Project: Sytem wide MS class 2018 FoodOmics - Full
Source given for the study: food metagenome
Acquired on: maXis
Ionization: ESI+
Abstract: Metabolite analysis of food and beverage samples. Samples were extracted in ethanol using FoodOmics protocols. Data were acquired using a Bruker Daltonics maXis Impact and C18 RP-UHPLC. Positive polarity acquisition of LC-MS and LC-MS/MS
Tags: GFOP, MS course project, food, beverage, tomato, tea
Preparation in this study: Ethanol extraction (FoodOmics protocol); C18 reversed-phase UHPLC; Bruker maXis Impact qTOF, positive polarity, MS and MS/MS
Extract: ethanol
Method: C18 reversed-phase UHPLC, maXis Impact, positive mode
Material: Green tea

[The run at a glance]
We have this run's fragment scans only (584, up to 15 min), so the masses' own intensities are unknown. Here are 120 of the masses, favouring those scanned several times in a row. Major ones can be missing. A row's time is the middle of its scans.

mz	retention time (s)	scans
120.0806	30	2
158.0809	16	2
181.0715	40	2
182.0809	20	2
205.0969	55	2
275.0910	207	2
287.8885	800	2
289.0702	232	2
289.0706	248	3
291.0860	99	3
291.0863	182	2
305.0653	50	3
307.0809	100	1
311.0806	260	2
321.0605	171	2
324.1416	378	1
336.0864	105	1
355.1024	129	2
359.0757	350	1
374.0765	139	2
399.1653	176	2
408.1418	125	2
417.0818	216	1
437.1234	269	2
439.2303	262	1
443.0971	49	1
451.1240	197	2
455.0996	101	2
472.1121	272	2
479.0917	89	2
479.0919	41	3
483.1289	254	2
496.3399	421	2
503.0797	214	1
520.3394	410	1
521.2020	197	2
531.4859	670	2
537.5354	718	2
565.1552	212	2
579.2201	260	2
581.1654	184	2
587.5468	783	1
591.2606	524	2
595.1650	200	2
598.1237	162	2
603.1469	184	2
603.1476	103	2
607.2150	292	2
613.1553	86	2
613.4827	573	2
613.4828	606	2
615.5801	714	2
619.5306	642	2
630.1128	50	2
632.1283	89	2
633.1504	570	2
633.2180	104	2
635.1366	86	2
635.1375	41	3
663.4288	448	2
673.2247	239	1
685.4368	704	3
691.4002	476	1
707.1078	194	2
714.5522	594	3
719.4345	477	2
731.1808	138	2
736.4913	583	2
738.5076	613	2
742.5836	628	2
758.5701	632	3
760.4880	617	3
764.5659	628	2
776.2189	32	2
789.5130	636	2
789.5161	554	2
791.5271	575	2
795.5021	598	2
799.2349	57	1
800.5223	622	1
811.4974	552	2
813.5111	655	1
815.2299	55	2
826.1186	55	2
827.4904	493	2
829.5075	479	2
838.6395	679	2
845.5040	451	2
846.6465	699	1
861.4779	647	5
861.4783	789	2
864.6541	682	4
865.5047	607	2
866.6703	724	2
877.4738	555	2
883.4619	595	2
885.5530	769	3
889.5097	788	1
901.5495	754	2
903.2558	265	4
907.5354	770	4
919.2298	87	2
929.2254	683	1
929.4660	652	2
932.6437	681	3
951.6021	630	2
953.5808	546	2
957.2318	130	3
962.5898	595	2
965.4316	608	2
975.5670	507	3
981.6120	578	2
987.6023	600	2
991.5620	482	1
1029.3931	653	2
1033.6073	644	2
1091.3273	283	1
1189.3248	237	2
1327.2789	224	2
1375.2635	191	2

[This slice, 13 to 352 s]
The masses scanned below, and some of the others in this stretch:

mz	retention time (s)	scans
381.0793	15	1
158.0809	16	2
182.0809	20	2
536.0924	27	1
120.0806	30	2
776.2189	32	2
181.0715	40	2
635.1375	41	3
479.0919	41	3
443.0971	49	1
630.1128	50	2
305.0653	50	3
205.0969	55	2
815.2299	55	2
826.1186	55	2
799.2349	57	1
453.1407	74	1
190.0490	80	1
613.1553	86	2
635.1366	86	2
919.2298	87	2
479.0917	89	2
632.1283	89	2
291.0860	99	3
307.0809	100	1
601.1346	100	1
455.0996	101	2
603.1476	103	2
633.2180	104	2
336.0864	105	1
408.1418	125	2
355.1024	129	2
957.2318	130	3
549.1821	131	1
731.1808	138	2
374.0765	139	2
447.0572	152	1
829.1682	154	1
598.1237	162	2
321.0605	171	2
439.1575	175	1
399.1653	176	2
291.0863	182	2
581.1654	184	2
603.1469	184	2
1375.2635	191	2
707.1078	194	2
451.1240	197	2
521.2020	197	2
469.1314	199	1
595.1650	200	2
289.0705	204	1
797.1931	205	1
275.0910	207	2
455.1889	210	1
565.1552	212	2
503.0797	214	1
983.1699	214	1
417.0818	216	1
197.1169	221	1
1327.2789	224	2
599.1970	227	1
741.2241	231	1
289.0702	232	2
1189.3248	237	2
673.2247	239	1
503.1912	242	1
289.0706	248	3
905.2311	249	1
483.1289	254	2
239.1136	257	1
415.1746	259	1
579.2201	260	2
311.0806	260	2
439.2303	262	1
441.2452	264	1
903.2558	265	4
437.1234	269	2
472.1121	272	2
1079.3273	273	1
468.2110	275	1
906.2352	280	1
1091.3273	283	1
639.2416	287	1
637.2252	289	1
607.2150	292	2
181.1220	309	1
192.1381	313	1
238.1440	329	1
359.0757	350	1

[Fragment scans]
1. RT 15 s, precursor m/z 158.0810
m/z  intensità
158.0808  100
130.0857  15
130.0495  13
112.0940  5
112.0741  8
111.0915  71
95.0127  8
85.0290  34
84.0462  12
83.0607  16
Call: The ion is C7H12NO3+.

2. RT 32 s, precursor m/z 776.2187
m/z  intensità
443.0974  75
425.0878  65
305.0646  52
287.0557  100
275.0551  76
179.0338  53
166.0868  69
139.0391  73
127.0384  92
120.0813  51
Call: Tentative composition C39H38NO16+. Estimated probability 0.54.
Fragment ions: 443.0974 C22H19O10+ | 425.0878 C25H15NO6+• | 305.0646 C15H13O7+ | 287.0557 C15H11O6+ | 275.0551 C14H11O6+ | 179.0338 C9H7O4+ | 166.0868 C9H12NO2+ | 139.0391 C7H7O3+ | 127.0384 C6H7O3+ | 120.0813 C8H10N+

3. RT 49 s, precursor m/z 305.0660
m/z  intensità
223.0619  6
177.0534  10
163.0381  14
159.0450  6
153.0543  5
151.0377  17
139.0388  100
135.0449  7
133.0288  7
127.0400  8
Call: Low-mass fragments fit 153.0543 C8H9O3+, 139.0388 C7H7O3+.

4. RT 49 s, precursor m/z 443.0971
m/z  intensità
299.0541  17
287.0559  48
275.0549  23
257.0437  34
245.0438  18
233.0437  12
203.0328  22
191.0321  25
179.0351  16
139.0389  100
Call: Ion C22H19O10+, likely [M+H]+ of C22H18O10; structure open. Estimated probability 0.83. Likely class: Flavonoids.
Fragment ions: 299.0541 C16H11O6+ | 275.0549 C14H11O6+ | 257.0437 C14H9O5+ | 245.0438 C13H9O5+ | 233.0437 C12H9O5+ | 203.0328 C11H7O4+ | 139.0389 C7H7O3+
Ranked candidates for C22H18O10 [M+H]+: O=C(c1cc(O)c(O)c(O)c1)C1(c2cc(O)cc(O)c2)Oc2cc(O)cc(O)c2CC1O 0.04 | O=C(O)c1ccc(O)c(O)c1C1Cc2c(O)cc(O)cc2OC1c1cc(O)c(O)c(O)c1 0.03 | O=C1C=C2OC(C(=O)c3cc(O)c(O)c(O)c3)(c3cc(O)c(O)c(O)c3)CCC2=C(O)C1 0.03 | none of these 0.90

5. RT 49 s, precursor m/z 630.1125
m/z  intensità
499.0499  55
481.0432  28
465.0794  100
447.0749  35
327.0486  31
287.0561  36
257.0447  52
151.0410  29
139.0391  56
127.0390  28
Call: Low-mass fragments fit 139.0391 C7H7O3+, 127.0390 C6H7O3+.

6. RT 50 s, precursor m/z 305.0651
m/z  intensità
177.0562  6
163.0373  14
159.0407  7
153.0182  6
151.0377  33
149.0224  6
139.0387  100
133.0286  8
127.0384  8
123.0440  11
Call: Tentative composition C15H13O7+. Another ion of the same compound would help confirm this. Estimated probability 0.63.
Fragment ions: 153.0182 C7H5O4+ | 149.0224 C8H5O3+ | 139.0387 C7H7O3+ | 133.0286 C8H5O2+ | 127.0384 C6H7O3+ | 123.0440 C7H7O2+

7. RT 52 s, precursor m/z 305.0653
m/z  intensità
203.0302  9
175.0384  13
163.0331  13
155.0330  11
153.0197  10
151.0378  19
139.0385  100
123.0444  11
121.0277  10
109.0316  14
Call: Tentative composition C15H13O7+. Another ion of the same compound would help confirm this. Estimated probability 0.70.
Fragment ions: 175.0384 C10H7O3+ | 155.0330 C7H7O4+ | 151.0378 C8H7O3+ | 139.0385 C7H7O3+ | 123.0444 C7H7O2+ | 121.0277 C7H5O2+

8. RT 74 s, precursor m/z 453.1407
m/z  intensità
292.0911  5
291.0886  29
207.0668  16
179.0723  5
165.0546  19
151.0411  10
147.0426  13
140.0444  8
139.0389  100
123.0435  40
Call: [M+H]+ of C21H24O11; a weak lead is Catechin 7-O-glucopyranoside, OCC1OC(Oc2cc(O)c3c(c2)OC(c2ccc(O)c(O)c2)C(O)C3)C(O)C(O)C1O or something close to it. Estimated probability 0.50.
Fragment ions: 165.0546 C9H9O3+ | 139.0389 C7H7O3+ | 123.0435 C7H7O2+

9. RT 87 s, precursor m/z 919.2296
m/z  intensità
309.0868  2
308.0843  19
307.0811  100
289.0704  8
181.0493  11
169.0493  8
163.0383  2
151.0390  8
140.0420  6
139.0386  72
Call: Low-mass fragments fit 169.0493 C8H9O4+, 139.0386 C7H7O3+.

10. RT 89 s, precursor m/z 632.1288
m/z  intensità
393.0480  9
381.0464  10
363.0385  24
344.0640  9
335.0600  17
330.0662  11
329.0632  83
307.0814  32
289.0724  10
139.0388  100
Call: Low-mass fragments fit 139.0388 C7H7O3+.

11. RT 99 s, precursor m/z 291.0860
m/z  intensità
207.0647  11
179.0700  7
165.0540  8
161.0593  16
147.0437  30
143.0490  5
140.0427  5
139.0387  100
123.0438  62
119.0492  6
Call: [M+H]+ of epicatechin (C15H14O6); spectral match. Oc1cc(O)c2c(c1)OC(c1ccc(O)c(O)c1)C(O)C2 The spectrum does not separate it from 3`,4,4`,5,7-Pentahydroxyflavan (Oc1cc(O)c2c(c1)OC(c1ccc(O)c(O)c1)CC2O).
Fragment ions: 207.0647 C11H11O4+ | 179.0700 C10H11O3+ | 165.0540 C9H9O3+ | 161.0593 C10H9O2+ | 147.0437 C9H7O2+ | 143.0490 C10H7O+ | 139.0387 C7H7O3+ | 123.0438 C7H7O2+ | 119.0492 C8H7O+

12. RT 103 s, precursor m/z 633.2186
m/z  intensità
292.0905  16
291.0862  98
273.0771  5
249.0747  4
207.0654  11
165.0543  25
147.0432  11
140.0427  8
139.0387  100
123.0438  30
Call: Low-mass fragments fit 139.0387 C7H7O3+, 123.0438 C7H7O2+.

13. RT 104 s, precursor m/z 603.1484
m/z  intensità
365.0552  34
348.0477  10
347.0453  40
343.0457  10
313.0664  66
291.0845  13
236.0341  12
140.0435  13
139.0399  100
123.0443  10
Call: Comes out with scan 11, and the two masses fit one molecule, C15H14O6, as [M+H]+ there and [2M+Na]+ here. The ion is then C30H28NaO12+.

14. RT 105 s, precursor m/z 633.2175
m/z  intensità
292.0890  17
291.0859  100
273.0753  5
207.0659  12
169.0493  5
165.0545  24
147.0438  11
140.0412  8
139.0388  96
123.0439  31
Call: Low-mass fragments fit 139.0388 C7H7O3+, 123.0439 C7H7O2+.

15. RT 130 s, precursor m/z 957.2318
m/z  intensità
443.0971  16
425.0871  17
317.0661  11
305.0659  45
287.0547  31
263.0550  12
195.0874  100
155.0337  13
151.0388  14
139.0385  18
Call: Low-mass fragments fit 155.0337 C7H7O4+, 139.0385 C7H7O3+.

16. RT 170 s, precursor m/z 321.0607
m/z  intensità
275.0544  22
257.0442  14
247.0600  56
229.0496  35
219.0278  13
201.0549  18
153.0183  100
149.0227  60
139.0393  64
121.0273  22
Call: [M+H]+ of C15H12O8; best candidate, uncertain: Dihydromyricetin, O=C1c2c(O)cc(O)cc2OC(c2cc(O)c(O)c(O)c2)C1O. Estimated probability 0.65. Likely class: Flavonoids.
Fragment ions: 275.0544 C14H11O6+ | 257.0442 C14H9O5+ | 247.0600 C13H11O5+ | 229.0496 C13H9O4+ | 219.0278 C11H7O5+ | 201.0549 C12H9O3+ | 153.0183 C7H5O4+ | 149.0227 C8H5O3+ | 139.0393 C7H7O3+ | 121.0273 C7H5O2+
Ranked candidates for C15H12O8 [M+H]+: Dihydromyricetin, O=C1c2c(O)cc(O)cc2OC(c2cc(O)c(O)c(O)c2)C1O 0.65 | O=C1C(O)c2c(O)cc(O)cc2OC1c1ccc(O)c(O)c1O 0.15 | O=C1c2c(O)cc(O)cc2OC(c2cc(O)c(O)cc2O)C1O 0.05 | O=C1c2c(O)cc(O)cc2OC(c2c(O)cc(O)cc2O)C1O 0.05 | none of these 0.10

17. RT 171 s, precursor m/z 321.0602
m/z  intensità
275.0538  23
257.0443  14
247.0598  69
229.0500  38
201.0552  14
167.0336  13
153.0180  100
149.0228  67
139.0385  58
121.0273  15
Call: [M+H]+ of C15H12O8; best candidate, uncertain: Dihydromyricetin, O=C1c2c(O)cc(O)cc2OC(c2cc(O)c(O)c(O)c2)C1O. Estimated probability 0.65. Likely class: Flavonoids.
Fragment ions: 275.0538 C14H11O6+ | 257.0443 C14H9O5+ | 247.0598 C13H11O5+ | 229.0500 C13H9O4+ | 201.0552 C12H9O3+ | 167.0336 C8H7O4+ | 153.0180 C7H5O4+ | 149.0228 C8H5O3+ | 139.0385 C7H7O3+ | 121.0273 C7H5O2+
Ranked candidates for C15H12O8 [M+H]+: Dihydromyricetin, O=C1c2c(O)cc(O)cc2OC(c2cc(O)c(O)c(O)c2)C1O 0.65 | O=C1C(O)c2c(O)cc(O)cc2OC1c1ccc(O)c(O)c1O 0.15 | O=C1c2c(O)cc(O)cc2OC(c2cc(O)c(O)cc2O)C1O 0.05 | O=C1c2c(O)cc(O)cc2OC(c2c(O)cc(O)cc2O)C1O 0.05 | none of these 0.10

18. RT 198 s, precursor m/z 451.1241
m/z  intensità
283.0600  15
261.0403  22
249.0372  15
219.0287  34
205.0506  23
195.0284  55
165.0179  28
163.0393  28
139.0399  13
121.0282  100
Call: [M+H]+ of C21H22O11; best candidate, uncertain: 6C-glucosyl-2-hydroxynaringenin, O=C(CC(=O)c1c(O)cc(O)c(C2OC(CO)C(O)C(O)C2O)c1O)c1ccc(O)cc1. Estimated probability 0.56.
Fragment ions: 283.0600 C16H11O5+ | 219.0287 C11H7O5+ | 195.0284 C9H7O5+ | 165.0179 C8H5O4+ | 163.0393 C9H7O3+ | 121.0282 C7H5O2+
Ranked candidates for C21H22O11 [M+H]+: 6C-glucosyl-2-hydroxynaringenin, O=C(CC(=O)c1c(O)cc(O)c(C2OC(CO)C(O)C(O)C2O)c1O)c1ccc(O)cc1 0.56 | O=C1CC(O)(c2ccc(O)cc2)Oc2c1c(O)cc(O)c2C1OC(CO)C(O)C(O)C1O 0.05 | none of these 0.39

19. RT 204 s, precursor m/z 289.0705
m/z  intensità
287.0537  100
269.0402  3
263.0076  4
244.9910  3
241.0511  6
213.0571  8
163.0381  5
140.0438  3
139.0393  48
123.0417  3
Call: Ion C15H13O6+, likely [M+H]+ of C15H12O6; structure open.

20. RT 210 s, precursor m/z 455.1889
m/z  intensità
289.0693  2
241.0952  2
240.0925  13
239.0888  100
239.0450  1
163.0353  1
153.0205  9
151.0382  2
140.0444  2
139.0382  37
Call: Tentative composition C20H32NaO10+. Estimated probability 0.69.
Fragment ions: 239.0888 C10H16NaO5+ | 139.0382 C7H7O3+

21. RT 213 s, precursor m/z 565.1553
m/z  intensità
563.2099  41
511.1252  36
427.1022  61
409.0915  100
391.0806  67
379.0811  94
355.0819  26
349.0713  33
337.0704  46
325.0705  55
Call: The ion is C26H29O14+.

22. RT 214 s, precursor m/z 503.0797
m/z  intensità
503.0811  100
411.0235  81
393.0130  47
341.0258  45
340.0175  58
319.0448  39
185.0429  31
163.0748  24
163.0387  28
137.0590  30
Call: The ion is C21H20NaO13+. Estimated probability 1.00. Likely class: Flavonoids.
Fragment ions: 503.0811 C21H20NaO13+ (precursor) | 341.0258 C15H10NaO8+ | 340.0175 C15H9NaO8+• | 319.0448 C15H11O8+ | 163.0748 C10H11O2+ | 163.0387 C9H7O3+ | 137.0590 C8H9O2+

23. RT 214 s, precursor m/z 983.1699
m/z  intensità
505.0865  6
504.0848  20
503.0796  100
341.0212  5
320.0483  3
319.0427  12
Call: Tentative composition C42H40NaO26+. Estimated probability 0.50.
Fragment ions: 319.0427 C13H12NaO8+

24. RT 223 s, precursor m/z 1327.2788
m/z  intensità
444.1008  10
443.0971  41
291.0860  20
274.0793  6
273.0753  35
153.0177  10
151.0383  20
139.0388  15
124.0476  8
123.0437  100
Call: Low-mass fragments fit 139.0388 C7H7O3+, 123.0437 C7H7O2+.

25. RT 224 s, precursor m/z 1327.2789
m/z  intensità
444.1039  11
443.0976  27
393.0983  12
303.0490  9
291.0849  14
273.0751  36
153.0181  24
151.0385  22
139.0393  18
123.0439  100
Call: Low-mass fragments fit 139.0393 C7H7O3+, 123.0439 C7H7O2+.

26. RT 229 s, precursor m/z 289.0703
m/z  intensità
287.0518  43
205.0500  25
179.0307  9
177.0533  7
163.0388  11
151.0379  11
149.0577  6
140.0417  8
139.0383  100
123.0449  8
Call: Tentative composition C15H13O6+. May be an in-source fragment. Estimated probability 0.81.
Fragment ions: 205.0500 C11H9O4+ | 177.0533 C10H9O3+ | 163.0388 C9H7O3+ | 151.0379 C8H7O3+ | 139.0383 C7H7O3+

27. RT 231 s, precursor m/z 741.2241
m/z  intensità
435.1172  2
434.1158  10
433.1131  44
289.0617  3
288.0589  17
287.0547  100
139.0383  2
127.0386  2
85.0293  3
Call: Ion C33H41O19+, likely [M+H]+ of C33H40O19; structure open. Estimated probability 1.00. Likely class: Flavonoids.
Fragment ions: 433.1131 C21H21O10+ | 287.0547 C15H11O6+
Ranked candidates for C33H40O19 [M+H]+: CC1OC(Oc2cc(O)c3c(=O)c(OC4OC(C)C(O)C(O)C4OC4OC(CO)C(O)C(O)C4O)c(-c4ccc(O)cc4)oc3c2)C(O)C(O)C1O 0.13 | CC1OC(Oc2cc(O)c3c(=O)c(OC4OC(C)C(OC5OC(CO)C(O)C(O)C5O)C(O)C4O)c(-c4ccc(O)cc4)oc3c2)C(O)C(O)C1O 0.13 | Kaempferol-3-Glucoside-2''-Rhamnoside-7-Rhamnoside, CC1OC(Oc2cc(O)c3c(=O)c(OC4OC(CO)C(O)C(O)C4OC4OC(C)C(O)C(O)C4O)c(-c4ccc(O)cc4)oc3c2)C(O)C(O)C1O 0.08 | CC1OC(Oc2c(-c3ccc(O)cc3)oc3cc(OC4OC(CO)C(O)C(O)C4OC4OC(C)C(O)C(O)C4O)cc(O)c3c2=O)C(O)C(O)C1O 0.08 | none of these 0.58

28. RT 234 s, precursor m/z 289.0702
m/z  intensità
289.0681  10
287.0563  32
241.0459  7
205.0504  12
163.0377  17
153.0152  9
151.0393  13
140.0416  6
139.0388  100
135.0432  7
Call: Tentative composition C15H13O6+. May be an in-source fragment. Estimated probability 0.83.
Fragment ions: 289.0681 C15H13O6+ (precursor) | 163.0377 C9H7O3+ | 151.0393 C8H7O3+ | 139.0388 C7H7O3+ | 135.0432 C8H7O2+

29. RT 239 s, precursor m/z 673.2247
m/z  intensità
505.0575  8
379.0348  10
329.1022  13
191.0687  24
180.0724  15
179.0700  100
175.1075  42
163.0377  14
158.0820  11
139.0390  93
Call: Low-mass fragments fit 139.0390 C7H7O3+.

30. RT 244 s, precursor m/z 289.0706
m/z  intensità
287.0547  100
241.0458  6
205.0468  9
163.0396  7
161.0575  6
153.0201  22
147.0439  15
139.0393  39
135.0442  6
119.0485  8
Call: Ion C15H13O6+, likely [M+H]+ of C15H12O6; structure open.

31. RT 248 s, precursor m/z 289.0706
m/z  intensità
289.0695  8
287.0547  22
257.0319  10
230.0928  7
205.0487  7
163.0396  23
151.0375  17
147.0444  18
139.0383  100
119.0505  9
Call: The ion is C15H13O6+. Estimated probability 0.98. Likely class: Flavonoids. A better scan would help confirm this.
Fragment ions: 289.0695 C15H13O6+ (precursor) | 205.0487 C11H9O4+ | 163.0396 C9H7O3+ | 147.0444 C9H7O2+ | 139.0383 C7H7O3+

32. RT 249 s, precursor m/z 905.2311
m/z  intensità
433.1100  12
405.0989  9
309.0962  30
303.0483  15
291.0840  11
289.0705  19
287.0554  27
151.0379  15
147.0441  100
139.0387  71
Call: Tentative composition C41H45O23+. Estimated probability 0.78.
Fragment ions: 309.0962 C15H17O7+ | 303.0483 C15H11O7+ | 289.0705 C15H13O6+ | 287.0554 C15H11O6+ | 151.0379 C8H7O3+ | 147.0441 C9H7O2+ | 139.0387 C7H7O3+

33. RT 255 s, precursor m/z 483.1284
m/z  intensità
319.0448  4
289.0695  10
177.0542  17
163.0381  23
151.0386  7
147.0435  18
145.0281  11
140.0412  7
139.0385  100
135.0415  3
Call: [M+H]+ of C25H22O10; a weak lead is Epigallocatechin-3-O-ferulate, COc1cc(C=CC(=O)OC2Cc3c(O)cc(O)cc3OC2c2cc(O)c(O)c(O)c2)ccc1O or something close to it. Estimated probability 0.52. Likely class: Flavonoids.
Fragment ions: 289.0695 C15H13O6+ | 177.0542 C10H9O3+ | 163.0381 C9H7O3+ | 151.0386 C8H7O3+ | 147.0435 C9H7O2+ | 145.0281 C9H5O2+ | 139.0385 C7H7O3+
Ranked candidates for C25H22O10 [M+H]+: Epigallocatechin-3-O-ferulate, COc1cc(C=CC(=O)OC2Cc3c(O)cc(O)cc3OC2c2cc(O)c(O)c(O)c2)ccc1O 0.36 | none of these 0.64

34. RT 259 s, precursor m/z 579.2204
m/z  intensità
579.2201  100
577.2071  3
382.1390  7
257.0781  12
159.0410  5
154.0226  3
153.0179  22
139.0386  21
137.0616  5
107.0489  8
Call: Tentative composition C30H36NaO10+. Estimated probability 0.70.
Fragment ions: 579.2201 C30H36NaO10+ (precursor) | 257.0781 C13H14NaO4+ | 159.0410 C8H8NaO2+ | 153.0179 C7H5O4+ | 139.0386 C7H7O3+ | 107.0489 C7H7O+

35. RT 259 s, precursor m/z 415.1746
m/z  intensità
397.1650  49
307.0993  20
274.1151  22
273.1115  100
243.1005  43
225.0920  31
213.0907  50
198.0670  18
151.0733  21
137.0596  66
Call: Ion C23H27O7+, likely [M+H]+ of C23H26O7; structure open. Estimated probability 0.84.
Fragment ions: 397.1650 C23H25O6+ | 273.1115 C16H17O4+ | 243.1005 C15H15O3+ | 213.0907 C14H13O2+ | 198.0670 C13H10O2+• | 137.0596 C8H9O2+

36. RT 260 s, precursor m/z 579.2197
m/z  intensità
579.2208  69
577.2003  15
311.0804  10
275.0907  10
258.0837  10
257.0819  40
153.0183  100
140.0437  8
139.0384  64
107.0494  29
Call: Tentative composition C30H36NaO10+. Estimated probability 0.70.
Fragment ions: 579.2208 C30H36NaO10+ (precursor) | 275.0907 C15H15O5+ | 153.0183 C7H5O4+ | 139.0384 C7H7O3+ | 107.0494 C7H7O+

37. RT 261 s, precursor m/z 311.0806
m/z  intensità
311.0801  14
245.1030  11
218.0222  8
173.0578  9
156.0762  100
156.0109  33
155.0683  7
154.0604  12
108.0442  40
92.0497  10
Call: Likely Sulfadimethoxine, COc1cc(NS(=O)(=O)c2ccc(N)cc2)nc(OC)n1 (C12H14N4O4S, [M+H]+). Estimated probability 0.79. Likely class: Benzene and substituted derivatives.
Fragment ions: 311.0801 C12H15N4O4S+ (precursor) | 245.1030 C12H13N4O2+ | 218.0222 C6H8N3O4S+ (piece *S(=O)(=O)Nc1cc(OC)nc(OC)n1) | 156.0762 C6H10N3O2+ (piece *Nc1cc(OC)nc(OC)n1) | 156.0109 C6H6NO2S+ (piece *S(=O)(=O)c1ccc(N)cc1) | 154.0604 C6H8N3O2+ (piece *Nc1cc(OC)nc(OC)n1) | 108.0442 C6H6NO+ | 92.0497 C6H6N+ (piece *c1ccc(N)cc1)
Ranked candidates for C12H14N4O4S [M+H]+: Sulfadimethoxine, COc1cc(NS(=O)(=O)c2ccc(N)cc2)nc(OC)n1 0.79 | sulphamoprine, COc1cc(OC)nc(NS(=O)(=O)c2ccc(N)cc2)n1 0.09 | Sulfadoxine, COc1ncnc(NS(=O)(=O)c2ccc(N)cc2)c1OC 0.05 | none of these 0.07

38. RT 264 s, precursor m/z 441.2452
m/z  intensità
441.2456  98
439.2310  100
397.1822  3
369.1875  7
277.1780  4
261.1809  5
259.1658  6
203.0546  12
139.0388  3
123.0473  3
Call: Ion C21H38NaO8+, likely [M+Na]+ of C21H38O8; structure open.

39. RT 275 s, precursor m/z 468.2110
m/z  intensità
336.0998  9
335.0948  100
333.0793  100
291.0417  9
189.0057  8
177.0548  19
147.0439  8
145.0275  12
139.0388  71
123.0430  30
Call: Low-mass fragments fit 139.0388 C7H7O3+.

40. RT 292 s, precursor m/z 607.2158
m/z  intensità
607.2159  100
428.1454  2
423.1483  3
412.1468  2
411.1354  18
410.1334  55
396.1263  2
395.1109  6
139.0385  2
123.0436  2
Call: Ion C31H36NaO11+, likely [M+Na]+ of C31H36O11; structure open. Estimated probability 0.94. Likely class: Furanoid lignans.
Ranked candidates for C31H36O11 [M+Na]+: buddlenol B, COc1cc(C(O)C(CO)Oc2c(OC)cc(C3Oc4c(OC)cc(C=CCO)cc4C3CO)cc2OC)ccc1O 0.25 | Hedyotol C, COc1cc(C(O)C(CO)Oc2c(OC)cc(C3OCC4C(c5ccc(O)c(OC)c5)OCC34)cc2OC)ccc1O 0.23 | none of these 0.52

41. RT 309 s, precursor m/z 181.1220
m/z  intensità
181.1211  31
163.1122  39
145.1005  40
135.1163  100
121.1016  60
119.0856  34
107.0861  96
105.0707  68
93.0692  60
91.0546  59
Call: Likely Dihydroactinidiolide, CC1(C)CCCC2(C)OC(=O)C=C12 (C11H16O2, [M+H]+). Estimated probability 0.80. Likely class: Benzofurans.
Fragment ions: 181.1211 C11H17O2+ (precursor) | 163.1122 C11H15O+ | 145.1005 C11H13+ | 135.1163 C10H15+ | 121.1016 C9H13+ | 119.0856 C9H11+ | 107.0861 C8H11+ | 93.0692 C7H9+ | 91.0546 C7H7+
Ranked candidates for C11H16O2 [M+H]+: Dihydroactinidiolide, CC1(C)CCCC2(C)OC(=O)C=C12 0.80 | none of these 0.20

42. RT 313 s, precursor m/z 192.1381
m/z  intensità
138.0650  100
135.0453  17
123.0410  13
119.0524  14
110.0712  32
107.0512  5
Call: Tentative composition C12H18NO+. Some main peaks are unassigned, so the spectrum may be mixed.

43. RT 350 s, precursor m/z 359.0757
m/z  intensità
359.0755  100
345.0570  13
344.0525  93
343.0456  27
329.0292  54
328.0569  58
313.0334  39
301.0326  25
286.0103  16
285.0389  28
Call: [M+H]+ of C18H14O8; a weak lead is COc1cc2c(=O)oc3c(OC)c(OC)cc4c(=O)oc(c1OC)c2c34 or something close to it. Estimated probability 0.51.
Fragment ions: 359.0755 C18H15O8+ (precursor) | 344.0525 C17H12O8+• | 343.0456 C17H11O8+ | 329.0292 C16H9O8+ | 328.0569 C17H12O7+• | 313.0334 C16H9O7+ | 301.0326 C15H9O7+ | 285.0389 C15H9O6+
Ranked candidates for C18H14O8 [M+H]+: COc1cc2c(=O)oc3c(OC)c(OC)cc4c(=O)oc(c1OC)c2c34 0.14 | none of these 0.86

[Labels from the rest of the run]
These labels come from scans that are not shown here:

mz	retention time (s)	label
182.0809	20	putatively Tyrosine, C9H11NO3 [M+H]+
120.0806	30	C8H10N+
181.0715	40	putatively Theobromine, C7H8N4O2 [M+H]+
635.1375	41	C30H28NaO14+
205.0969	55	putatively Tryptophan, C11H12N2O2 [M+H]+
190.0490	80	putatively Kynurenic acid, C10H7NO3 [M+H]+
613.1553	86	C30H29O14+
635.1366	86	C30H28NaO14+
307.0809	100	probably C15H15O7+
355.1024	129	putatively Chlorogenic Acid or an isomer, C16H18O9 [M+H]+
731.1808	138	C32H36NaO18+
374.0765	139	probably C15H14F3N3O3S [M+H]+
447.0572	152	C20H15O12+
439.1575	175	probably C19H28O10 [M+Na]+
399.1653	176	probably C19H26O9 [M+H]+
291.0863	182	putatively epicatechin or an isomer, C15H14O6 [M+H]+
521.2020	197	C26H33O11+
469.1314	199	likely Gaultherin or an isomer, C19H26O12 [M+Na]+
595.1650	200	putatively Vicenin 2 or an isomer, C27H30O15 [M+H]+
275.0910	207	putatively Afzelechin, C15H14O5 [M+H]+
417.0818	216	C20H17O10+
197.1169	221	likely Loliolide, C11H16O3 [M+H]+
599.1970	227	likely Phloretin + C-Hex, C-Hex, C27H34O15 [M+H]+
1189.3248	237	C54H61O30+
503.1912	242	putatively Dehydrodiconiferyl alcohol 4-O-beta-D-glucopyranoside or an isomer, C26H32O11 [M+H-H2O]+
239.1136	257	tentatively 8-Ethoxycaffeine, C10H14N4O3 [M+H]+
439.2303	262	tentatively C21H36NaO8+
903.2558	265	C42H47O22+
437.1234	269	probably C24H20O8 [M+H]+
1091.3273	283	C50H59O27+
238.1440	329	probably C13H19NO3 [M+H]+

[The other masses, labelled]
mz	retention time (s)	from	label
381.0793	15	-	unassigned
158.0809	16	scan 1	probably C7H12NO3+
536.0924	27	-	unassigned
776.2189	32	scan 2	tentatively C39H38NO16+
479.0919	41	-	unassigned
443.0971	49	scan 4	probably C22H18O10 [M+H]+
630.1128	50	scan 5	unassigned
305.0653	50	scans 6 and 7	tentatively C15H13O7+
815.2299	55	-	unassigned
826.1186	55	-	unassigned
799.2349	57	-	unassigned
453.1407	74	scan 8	tentatively Catechin 7-O-glucopyranoside or an isomer, C21H24O11 [M+H]+
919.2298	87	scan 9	unassigned
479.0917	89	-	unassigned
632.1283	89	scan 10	unassigned
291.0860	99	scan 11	putatively epicatechin or an isomer, C15H14O6 [M+H]+
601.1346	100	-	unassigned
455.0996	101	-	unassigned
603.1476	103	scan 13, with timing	probably [2M+Na]+ of the molecule that gives 291.0860 (putatively epicatechin or an isomer)
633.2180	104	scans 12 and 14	unassigned
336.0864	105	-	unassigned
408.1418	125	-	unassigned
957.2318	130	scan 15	unassigned
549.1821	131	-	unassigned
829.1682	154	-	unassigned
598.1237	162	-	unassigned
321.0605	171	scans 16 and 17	tentatively Dihydromyricetin, C15H12O8 [M+H]+
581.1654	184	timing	probably [2M+H]+ of the molecule that gives 291.0863 (putatively epicatechin or an isomer)
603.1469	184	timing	probably [2M+Na]+ of the molecule that gives 291.0863 (putatively epicatechin or an isomer)
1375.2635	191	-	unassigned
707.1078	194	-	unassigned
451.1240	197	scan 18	tentatively 6C-glucosyl-2-hydroxynaringenin, C21H22O11 [M+H]+
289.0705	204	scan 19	probably C15H12O6 [M+H]+
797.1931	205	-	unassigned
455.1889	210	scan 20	tentatively C20H32NaO10+
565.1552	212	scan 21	probably C26H29O14+
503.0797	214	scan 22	C21H20NaO13+
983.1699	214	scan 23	tentatively C42H40NaO26+
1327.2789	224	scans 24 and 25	unassigned
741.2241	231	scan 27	probably C33H40O19 [M+H]+
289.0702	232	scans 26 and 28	tentatively C15H13O6+
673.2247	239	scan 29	unassigned
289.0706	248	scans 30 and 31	probably C15H12O6 [M+H]+
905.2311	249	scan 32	tentatively C41H45O23+
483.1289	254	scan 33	tentatively Epigallocatechin-3-O-ferulate or an isomer, C25H22O10 [M+H]+
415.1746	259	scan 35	probably C23H26O7 [M+H]+
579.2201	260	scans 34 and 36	tentatively C30H36NaO10+
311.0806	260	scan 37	likely Sulfadimethoxine, C12H14N4O4S [M+H]+, often an added standard
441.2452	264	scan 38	probably C21H38O8 [M+Na]+
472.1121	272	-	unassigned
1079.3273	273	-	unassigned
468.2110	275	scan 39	unassigned
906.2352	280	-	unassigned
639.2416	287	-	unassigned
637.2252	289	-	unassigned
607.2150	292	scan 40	probably C31H36O11 [M+Na]+
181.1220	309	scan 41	likely Dihydroactinidiolide, C11H16O2 [M+H]+
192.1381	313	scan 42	tentatively C12H18NO+ (the spectrum may be mixed)
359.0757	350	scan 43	tentatively COc1cc2c(=O)oc3c(OC)c(OC)cc4c(=O)oc(c1OC)c2c34 or an isomer, C18H14O8 [M+H]+

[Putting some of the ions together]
- At 99 s, 2 masses probably come from one molecule, putatively epicatechin or an isomer (C15H14O6): 291.0860 [M+H]+ and 603.1476 [2M+Na]+.
- At 182 s, 3 masses probably come from one molecule, putatively epicatechin or an isomer (C15H14O6): 291.0863 [M+H]+, 581.1654 [2M+H]+ and 603.1469 [2M+Na]+.